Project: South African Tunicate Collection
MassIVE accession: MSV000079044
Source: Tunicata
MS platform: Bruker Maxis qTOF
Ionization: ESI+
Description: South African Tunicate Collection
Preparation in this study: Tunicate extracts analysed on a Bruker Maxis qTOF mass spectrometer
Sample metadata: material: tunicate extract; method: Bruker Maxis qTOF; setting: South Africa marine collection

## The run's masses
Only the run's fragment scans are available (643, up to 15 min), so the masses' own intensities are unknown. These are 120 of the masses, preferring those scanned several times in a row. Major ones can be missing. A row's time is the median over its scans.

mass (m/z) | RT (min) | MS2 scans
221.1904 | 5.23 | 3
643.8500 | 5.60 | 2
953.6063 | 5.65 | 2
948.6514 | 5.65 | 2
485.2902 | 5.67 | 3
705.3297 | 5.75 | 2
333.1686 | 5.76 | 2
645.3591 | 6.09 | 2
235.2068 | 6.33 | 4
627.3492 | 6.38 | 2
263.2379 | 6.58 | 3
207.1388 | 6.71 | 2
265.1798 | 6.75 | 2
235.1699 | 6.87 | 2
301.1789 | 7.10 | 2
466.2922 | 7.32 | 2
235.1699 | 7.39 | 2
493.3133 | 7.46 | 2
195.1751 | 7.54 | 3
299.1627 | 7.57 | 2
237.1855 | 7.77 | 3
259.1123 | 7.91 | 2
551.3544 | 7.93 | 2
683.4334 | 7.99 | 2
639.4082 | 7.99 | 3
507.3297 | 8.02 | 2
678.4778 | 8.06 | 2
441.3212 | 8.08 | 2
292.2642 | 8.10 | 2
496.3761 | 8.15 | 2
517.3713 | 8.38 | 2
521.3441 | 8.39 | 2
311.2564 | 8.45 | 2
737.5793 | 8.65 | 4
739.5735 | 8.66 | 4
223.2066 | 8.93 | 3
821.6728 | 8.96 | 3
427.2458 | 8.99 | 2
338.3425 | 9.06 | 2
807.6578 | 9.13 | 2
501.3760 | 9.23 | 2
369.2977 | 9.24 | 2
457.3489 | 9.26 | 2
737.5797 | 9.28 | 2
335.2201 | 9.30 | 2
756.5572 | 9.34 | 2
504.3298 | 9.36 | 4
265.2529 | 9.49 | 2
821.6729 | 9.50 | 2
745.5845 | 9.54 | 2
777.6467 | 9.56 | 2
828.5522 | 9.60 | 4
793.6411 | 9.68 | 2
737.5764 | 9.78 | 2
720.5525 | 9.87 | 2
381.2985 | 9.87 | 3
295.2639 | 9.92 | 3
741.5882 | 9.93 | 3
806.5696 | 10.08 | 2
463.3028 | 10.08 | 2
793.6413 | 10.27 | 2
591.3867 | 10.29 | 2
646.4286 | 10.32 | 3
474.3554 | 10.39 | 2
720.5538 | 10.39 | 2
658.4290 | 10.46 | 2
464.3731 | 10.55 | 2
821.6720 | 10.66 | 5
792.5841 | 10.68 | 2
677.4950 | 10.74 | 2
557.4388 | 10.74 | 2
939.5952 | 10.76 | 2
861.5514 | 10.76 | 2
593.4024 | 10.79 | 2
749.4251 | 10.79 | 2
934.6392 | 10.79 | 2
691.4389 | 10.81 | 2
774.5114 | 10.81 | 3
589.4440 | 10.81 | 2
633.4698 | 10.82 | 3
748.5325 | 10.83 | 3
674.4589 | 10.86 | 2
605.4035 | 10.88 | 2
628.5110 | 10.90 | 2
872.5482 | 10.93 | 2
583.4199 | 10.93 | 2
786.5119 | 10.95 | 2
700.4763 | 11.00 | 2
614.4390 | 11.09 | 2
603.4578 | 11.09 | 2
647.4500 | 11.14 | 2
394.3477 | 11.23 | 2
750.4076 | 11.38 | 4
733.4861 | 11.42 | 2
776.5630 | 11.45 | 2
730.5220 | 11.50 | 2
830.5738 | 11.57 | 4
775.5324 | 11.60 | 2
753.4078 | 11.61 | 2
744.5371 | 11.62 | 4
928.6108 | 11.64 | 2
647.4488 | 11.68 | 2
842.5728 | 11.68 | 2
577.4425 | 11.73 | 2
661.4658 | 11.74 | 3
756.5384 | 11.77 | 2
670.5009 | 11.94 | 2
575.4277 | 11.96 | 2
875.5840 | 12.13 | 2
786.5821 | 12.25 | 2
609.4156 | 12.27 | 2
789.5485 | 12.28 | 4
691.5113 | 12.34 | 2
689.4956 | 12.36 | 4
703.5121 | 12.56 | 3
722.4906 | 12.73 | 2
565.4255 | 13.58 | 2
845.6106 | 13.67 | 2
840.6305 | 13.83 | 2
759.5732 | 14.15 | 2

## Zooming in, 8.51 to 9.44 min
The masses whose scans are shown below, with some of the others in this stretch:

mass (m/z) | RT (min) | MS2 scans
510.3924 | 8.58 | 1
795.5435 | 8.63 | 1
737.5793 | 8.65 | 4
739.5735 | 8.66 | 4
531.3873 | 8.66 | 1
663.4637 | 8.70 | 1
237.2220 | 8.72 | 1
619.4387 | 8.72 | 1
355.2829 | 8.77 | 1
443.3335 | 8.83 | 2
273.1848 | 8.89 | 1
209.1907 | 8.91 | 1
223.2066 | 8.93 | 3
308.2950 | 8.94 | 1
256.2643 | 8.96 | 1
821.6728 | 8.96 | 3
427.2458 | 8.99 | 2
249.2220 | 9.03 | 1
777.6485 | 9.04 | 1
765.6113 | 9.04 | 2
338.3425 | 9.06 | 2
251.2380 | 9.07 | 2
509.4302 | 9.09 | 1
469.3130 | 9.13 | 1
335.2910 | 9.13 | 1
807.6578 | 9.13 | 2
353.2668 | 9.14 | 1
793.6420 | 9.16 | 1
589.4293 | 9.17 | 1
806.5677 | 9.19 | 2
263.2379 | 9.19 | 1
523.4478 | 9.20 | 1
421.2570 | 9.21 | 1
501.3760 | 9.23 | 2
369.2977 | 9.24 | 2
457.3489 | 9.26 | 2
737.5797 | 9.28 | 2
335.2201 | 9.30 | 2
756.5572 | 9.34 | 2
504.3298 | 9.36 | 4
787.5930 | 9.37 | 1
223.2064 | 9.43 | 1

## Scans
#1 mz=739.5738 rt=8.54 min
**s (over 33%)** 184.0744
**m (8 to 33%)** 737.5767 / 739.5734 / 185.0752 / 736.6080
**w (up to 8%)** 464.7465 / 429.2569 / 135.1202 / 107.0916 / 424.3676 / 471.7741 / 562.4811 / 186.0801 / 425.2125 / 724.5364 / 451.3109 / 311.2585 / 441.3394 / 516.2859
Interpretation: Tentative composition C42H80N2O6P+.
Fragment ions: 184.0744 C5H15NO4P+ | 311.2585 C19H35O3+ | 451.3109 C25H44N2O3P+ | 739.5734 precursor

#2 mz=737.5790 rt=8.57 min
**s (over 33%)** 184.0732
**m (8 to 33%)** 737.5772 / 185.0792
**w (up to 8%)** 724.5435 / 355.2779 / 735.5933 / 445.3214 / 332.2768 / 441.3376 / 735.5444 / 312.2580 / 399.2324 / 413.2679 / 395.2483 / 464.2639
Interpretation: Tentatively the lipid PC 31:0 (C39H78NO8P, [M+NH4]+).
Fragment ions: 184.0732 C5H15NO4P+ | 413.2679 C19H42O7P+ | 441.3376 C22H50O6P+ | 737.5772 precursor

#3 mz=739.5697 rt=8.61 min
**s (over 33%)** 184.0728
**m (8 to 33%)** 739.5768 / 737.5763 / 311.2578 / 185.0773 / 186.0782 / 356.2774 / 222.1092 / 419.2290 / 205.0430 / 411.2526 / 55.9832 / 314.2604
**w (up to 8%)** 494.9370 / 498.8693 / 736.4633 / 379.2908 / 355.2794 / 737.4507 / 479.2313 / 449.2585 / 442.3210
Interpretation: Ion C42H80N2O6P+, likely [M+H]+ of C42H79N2O6P; structure open. This scan alone may not settle the call.
Fragment ions: 184.0728 C5H15NO4P+ | 311.2578 C19H35O3+ | 419.2290 C19H36N2O6P+ | 739.5768 precursor

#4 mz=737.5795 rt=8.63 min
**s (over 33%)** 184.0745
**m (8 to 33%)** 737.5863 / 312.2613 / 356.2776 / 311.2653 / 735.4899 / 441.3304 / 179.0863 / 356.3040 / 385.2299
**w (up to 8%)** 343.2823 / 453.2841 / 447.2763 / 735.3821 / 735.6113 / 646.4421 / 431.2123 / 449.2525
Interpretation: Likely the lipid PC 31:0 (C39H78NO8P, [M+NH4]+).
Fragment ions: 179.0863 C14H11+ | 184.0745 C5H15NO4P+ | 343.2823 C20H39O4+ | 356.2776 C20H38NO4+ | 737.5863 precursor

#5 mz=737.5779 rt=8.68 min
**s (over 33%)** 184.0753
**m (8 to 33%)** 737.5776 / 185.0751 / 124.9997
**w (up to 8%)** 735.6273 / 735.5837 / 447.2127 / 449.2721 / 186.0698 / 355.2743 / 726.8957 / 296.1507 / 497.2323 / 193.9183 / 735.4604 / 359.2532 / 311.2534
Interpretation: Likely the lipid PC 31:0 (C39H78NO8P, [M+NH4]+). This scan alone may not settle the call.
Fragment ions: 184.0753 C12H10NO+ | 296.1507 C15H22NO5+ | 737.5776 precursor

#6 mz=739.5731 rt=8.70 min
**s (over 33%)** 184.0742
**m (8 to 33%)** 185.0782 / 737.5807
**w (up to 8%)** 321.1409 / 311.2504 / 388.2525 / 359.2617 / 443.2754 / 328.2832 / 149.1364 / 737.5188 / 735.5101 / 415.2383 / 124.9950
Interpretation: Ion C42H80N2O6P+, likely [M+H]+ of C42H79N2O6P; structure open.
Fragment ions: 184.0742 C5H15NO4P+ | 328.2832 C19H38NO3+

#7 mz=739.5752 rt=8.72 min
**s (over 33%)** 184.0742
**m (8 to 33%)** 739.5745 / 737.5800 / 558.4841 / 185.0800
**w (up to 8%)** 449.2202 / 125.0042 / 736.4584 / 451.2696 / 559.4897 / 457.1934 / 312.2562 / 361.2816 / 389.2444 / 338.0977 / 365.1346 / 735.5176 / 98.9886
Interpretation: Ion C42H80N2O6P+, likely [M+H]+ of C42H79N2O6P; structure open.
Fragment ions: 184.0742 C5H15NO4P+ | 739.5745 precursor

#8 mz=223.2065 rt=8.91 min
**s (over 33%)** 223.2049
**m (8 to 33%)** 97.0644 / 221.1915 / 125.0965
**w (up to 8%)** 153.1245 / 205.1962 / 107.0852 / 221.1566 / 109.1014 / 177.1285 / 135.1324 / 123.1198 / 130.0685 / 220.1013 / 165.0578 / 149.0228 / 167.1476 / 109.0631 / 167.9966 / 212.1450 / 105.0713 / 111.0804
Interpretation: Ion C15H27O+, likely [M+H]+ of C15H26O; structure open.

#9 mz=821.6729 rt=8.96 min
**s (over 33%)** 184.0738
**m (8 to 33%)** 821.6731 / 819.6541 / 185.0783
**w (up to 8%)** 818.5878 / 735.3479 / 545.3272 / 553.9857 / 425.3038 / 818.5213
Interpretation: Tentative composition C45H94N2O8P+. Likely class: Glycerophospholipids.
Fragment ions: 184.0738 C5H15NO4P+ | 821.6731 precursor

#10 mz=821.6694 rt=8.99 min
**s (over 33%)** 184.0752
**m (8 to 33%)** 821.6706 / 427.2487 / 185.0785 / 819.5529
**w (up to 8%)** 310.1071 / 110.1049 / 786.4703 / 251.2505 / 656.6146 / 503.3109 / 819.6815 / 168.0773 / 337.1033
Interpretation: Tentative composition C45H94N2O8P+.
Fragment ions: 251.2505 C16H31N2+ | 821.6706 precursor

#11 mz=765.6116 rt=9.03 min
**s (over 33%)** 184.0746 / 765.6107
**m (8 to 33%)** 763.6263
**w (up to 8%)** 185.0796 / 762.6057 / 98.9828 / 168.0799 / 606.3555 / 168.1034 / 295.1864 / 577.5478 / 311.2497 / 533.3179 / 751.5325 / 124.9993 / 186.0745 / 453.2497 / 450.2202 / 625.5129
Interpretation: Tentatively the lipid PC 33:0 (C41H82NO8P, [M+NH4]+).

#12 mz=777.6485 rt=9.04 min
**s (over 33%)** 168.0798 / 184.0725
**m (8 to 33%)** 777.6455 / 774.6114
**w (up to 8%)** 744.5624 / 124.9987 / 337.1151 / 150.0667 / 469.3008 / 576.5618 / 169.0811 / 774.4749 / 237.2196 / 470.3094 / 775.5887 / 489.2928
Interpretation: Tentative composition C43H90N2O7P+. This scan alone may not settle the call.
Fragment ions: 184.0725 C5H15NO4P+ | 469.3008 C21H46N2O7P+ | 777.6455 precursor

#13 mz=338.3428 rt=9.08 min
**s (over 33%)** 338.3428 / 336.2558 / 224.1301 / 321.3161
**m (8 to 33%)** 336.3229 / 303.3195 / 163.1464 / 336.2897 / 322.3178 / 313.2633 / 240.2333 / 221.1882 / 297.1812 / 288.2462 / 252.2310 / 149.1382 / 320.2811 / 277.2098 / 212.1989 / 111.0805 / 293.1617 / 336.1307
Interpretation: The ion is C22H44NO+. This scan alone may not settle the call.

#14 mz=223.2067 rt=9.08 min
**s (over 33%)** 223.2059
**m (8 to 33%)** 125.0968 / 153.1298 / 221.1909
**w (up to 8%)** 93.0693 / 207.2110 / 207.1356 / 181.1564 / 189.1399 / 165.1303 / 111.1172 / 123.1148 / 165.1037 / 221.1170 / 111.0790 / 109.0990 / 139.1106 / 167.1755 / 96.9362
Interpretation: Tentative composition C15H27O+.

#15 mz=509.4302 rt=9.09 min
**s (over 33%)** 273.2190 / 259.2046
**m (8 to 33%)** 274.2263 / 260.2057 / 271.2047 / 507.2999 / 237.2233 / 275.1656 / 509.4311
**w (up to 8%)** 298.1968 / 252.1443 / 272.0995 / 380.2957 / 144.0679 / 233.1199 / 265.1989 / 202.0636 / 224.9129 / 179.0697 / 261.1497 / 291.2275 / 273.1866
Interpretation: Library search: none. Candidate ion formulas, none certain: C30H57N2O4+ 0.42.

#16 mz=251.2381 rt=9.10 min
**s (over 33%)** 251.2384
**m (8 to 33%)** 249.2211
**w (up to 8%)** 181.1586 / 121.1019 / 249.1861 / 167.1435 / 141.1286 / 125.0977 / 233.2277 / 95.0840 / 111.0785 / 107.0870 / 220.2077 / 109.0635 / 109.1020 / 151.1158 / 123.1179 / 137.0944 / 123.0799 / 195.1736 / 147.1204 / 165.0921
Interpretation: Tentative composition C17H31O+.

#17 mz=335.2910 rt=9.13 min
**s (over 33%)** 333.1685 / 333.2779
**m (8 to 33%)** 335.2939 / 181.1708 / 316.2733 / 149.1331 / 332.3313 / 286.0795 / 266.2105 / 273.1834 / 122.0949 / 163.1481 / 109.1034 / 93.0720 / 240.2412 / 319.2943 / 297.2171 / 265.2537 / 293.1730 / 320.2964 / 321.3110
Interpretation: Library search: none. No formula scored well.

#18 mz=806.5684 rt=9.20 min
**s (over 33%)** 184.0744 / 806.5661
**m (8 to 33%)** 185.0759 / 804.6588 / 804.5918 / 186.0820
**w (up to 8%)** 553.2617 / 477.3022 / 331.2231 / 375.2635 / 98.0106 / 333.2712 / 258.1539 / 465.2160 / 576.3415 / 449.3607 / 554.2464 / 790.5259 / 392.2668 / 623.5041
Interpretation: [M+H]+ of PC 38:6, C46H80NO8P (rule-based lipid annotation).
Fragment ions: 184.0744 C5H15NO4P+ | 449.3607 C28H49O4+ | 576.3415 C32H51NO6P+ | 806.5661 precursor

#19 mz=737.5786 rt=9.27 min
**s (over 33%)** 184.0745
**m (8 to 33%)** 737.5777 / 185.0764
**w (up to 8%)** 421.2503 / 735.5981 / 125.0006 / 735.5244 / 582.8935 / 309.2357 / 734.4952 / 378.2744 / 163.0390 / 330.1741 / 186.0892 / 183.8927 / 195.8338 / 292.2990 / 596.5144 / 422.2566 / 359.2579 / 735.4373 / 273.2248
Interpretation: Tentative composition C39H82N2O8P+.
Fragment ions: 184.0745 C5H15NO4P+ | 737.5777 precursor

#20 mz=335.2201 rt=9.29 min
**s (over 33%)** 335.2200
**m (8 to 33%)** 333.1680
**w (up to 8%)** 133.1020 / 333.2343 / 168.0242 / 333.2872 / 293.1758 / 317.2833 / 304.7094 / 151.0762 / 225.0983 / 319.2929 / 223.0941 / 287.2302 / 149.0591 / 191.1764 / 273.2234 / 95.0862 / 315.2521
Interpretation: Tentative composition C18H32NaO4+. The call may need more than this one scan.

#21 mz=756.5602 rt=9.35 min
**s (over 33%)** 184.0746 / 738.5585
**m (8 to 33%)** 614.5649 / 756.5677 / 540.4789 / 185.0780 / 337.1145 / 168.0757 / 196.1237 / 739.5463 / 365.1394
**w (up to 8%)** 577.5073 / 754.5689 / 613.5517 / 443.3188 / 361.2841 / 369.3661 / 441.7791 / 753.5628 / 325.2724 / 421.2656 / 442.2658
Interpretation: Ion C42H79NO8P+, likely [M+H]+ of C42H78NO8P; structure open. Likely class: Glycerophospholipids. This scan alone may not settle the call.
Fragment ions: 325.2724 C20H37O3+ | 540.4789 C36H62NO2+

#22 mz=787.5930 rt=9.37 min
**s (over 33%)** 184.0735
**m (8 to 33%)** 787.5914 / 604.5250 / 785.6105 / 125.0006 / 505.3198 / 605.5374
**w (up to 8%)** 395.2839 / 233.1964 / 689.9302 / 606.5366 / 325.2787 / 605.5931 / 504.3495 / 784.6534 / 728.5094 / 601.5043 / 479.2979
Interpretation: Tentative composition C43H84N2O8P+.
Fragment ions: 125.0006 C2H6O4P+ | 184.0735 C5H15NO4P+ | 504.3495 C26H51NO6P+ | 787.5914 precursor

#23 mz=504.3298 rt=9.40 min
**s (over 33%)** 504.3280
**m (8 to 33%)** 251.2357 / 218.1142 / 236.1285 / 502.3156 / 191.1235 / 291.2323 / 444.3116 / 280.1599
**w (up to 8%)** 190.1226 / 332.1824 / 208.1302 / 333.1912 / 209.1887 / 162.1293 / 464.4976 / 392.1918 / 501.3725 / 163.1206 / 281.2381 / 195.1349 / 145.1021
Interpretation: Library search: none. No formula scored well. Precursor loses C2H4O2 to 444.3116. Small ions: 162.1293 C11H16N+, 145.1021 C11H13+.

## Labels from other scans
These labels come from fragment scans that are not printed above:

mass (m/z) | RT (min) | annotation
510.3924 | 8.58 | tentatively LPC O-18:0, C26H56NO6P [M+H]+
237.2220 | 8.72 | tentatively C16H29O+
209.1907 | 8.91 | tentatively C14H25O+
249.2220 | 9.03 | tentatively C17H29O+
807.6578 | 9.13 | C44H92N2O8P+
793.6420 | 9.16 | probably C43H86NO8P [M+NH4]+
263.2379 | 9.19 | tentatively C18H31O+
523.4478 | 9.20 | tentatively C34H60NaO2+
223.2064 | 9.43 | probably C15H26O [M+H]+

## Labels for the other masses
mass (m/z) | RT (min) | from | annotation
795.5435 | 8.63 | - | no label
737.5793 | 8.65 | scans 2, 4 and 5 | likely PC 31:0, C39H78NO8P [M+NH4]+
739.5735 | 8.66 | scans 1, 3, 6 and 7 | probably C42H79N2O6P [M+H]+
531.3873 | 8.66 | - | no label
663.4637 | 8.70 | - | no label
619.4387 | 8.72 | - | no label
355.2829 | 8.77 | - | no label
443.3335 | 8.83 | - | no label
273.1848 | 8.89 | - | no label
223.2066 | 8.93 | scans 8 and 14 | probably C15H26O [M+H]+
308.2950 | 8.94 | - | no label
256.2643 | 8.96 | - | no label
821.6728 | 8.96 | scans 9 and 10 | tentatively C45H94N2O8P+
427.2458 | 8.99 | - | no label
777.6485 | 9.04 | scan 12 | tentatively C43H90N2O7P+
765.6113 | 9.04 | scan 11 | tentatively PC 33:0, C41H82NO8P [M+NH4]+
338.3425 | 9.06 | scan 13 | probably C22H44NO+
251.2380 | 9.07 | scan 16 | tentatively C17H31O+
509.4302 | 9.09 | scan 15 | no label
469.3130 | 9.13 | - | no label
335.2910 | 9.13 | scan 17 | no label
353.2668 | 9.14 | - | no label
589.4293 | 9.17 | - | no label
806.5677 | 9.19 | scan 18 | PC 38:6, C46H80NO8P [M+H]+
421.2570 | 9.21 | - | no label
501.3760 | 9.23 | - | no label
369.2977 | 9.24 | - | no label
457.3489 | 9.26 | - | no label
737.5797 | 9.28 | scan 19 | tentatively C39H82N2O8P+
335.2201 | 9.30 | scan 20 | tentatively C18H32NaO4+
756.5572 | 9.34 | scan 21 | probably C42H78NO8P [M+H]+
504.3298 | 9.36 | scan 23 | no label
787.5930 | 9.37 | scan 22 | tentatively C43H84N2O8P+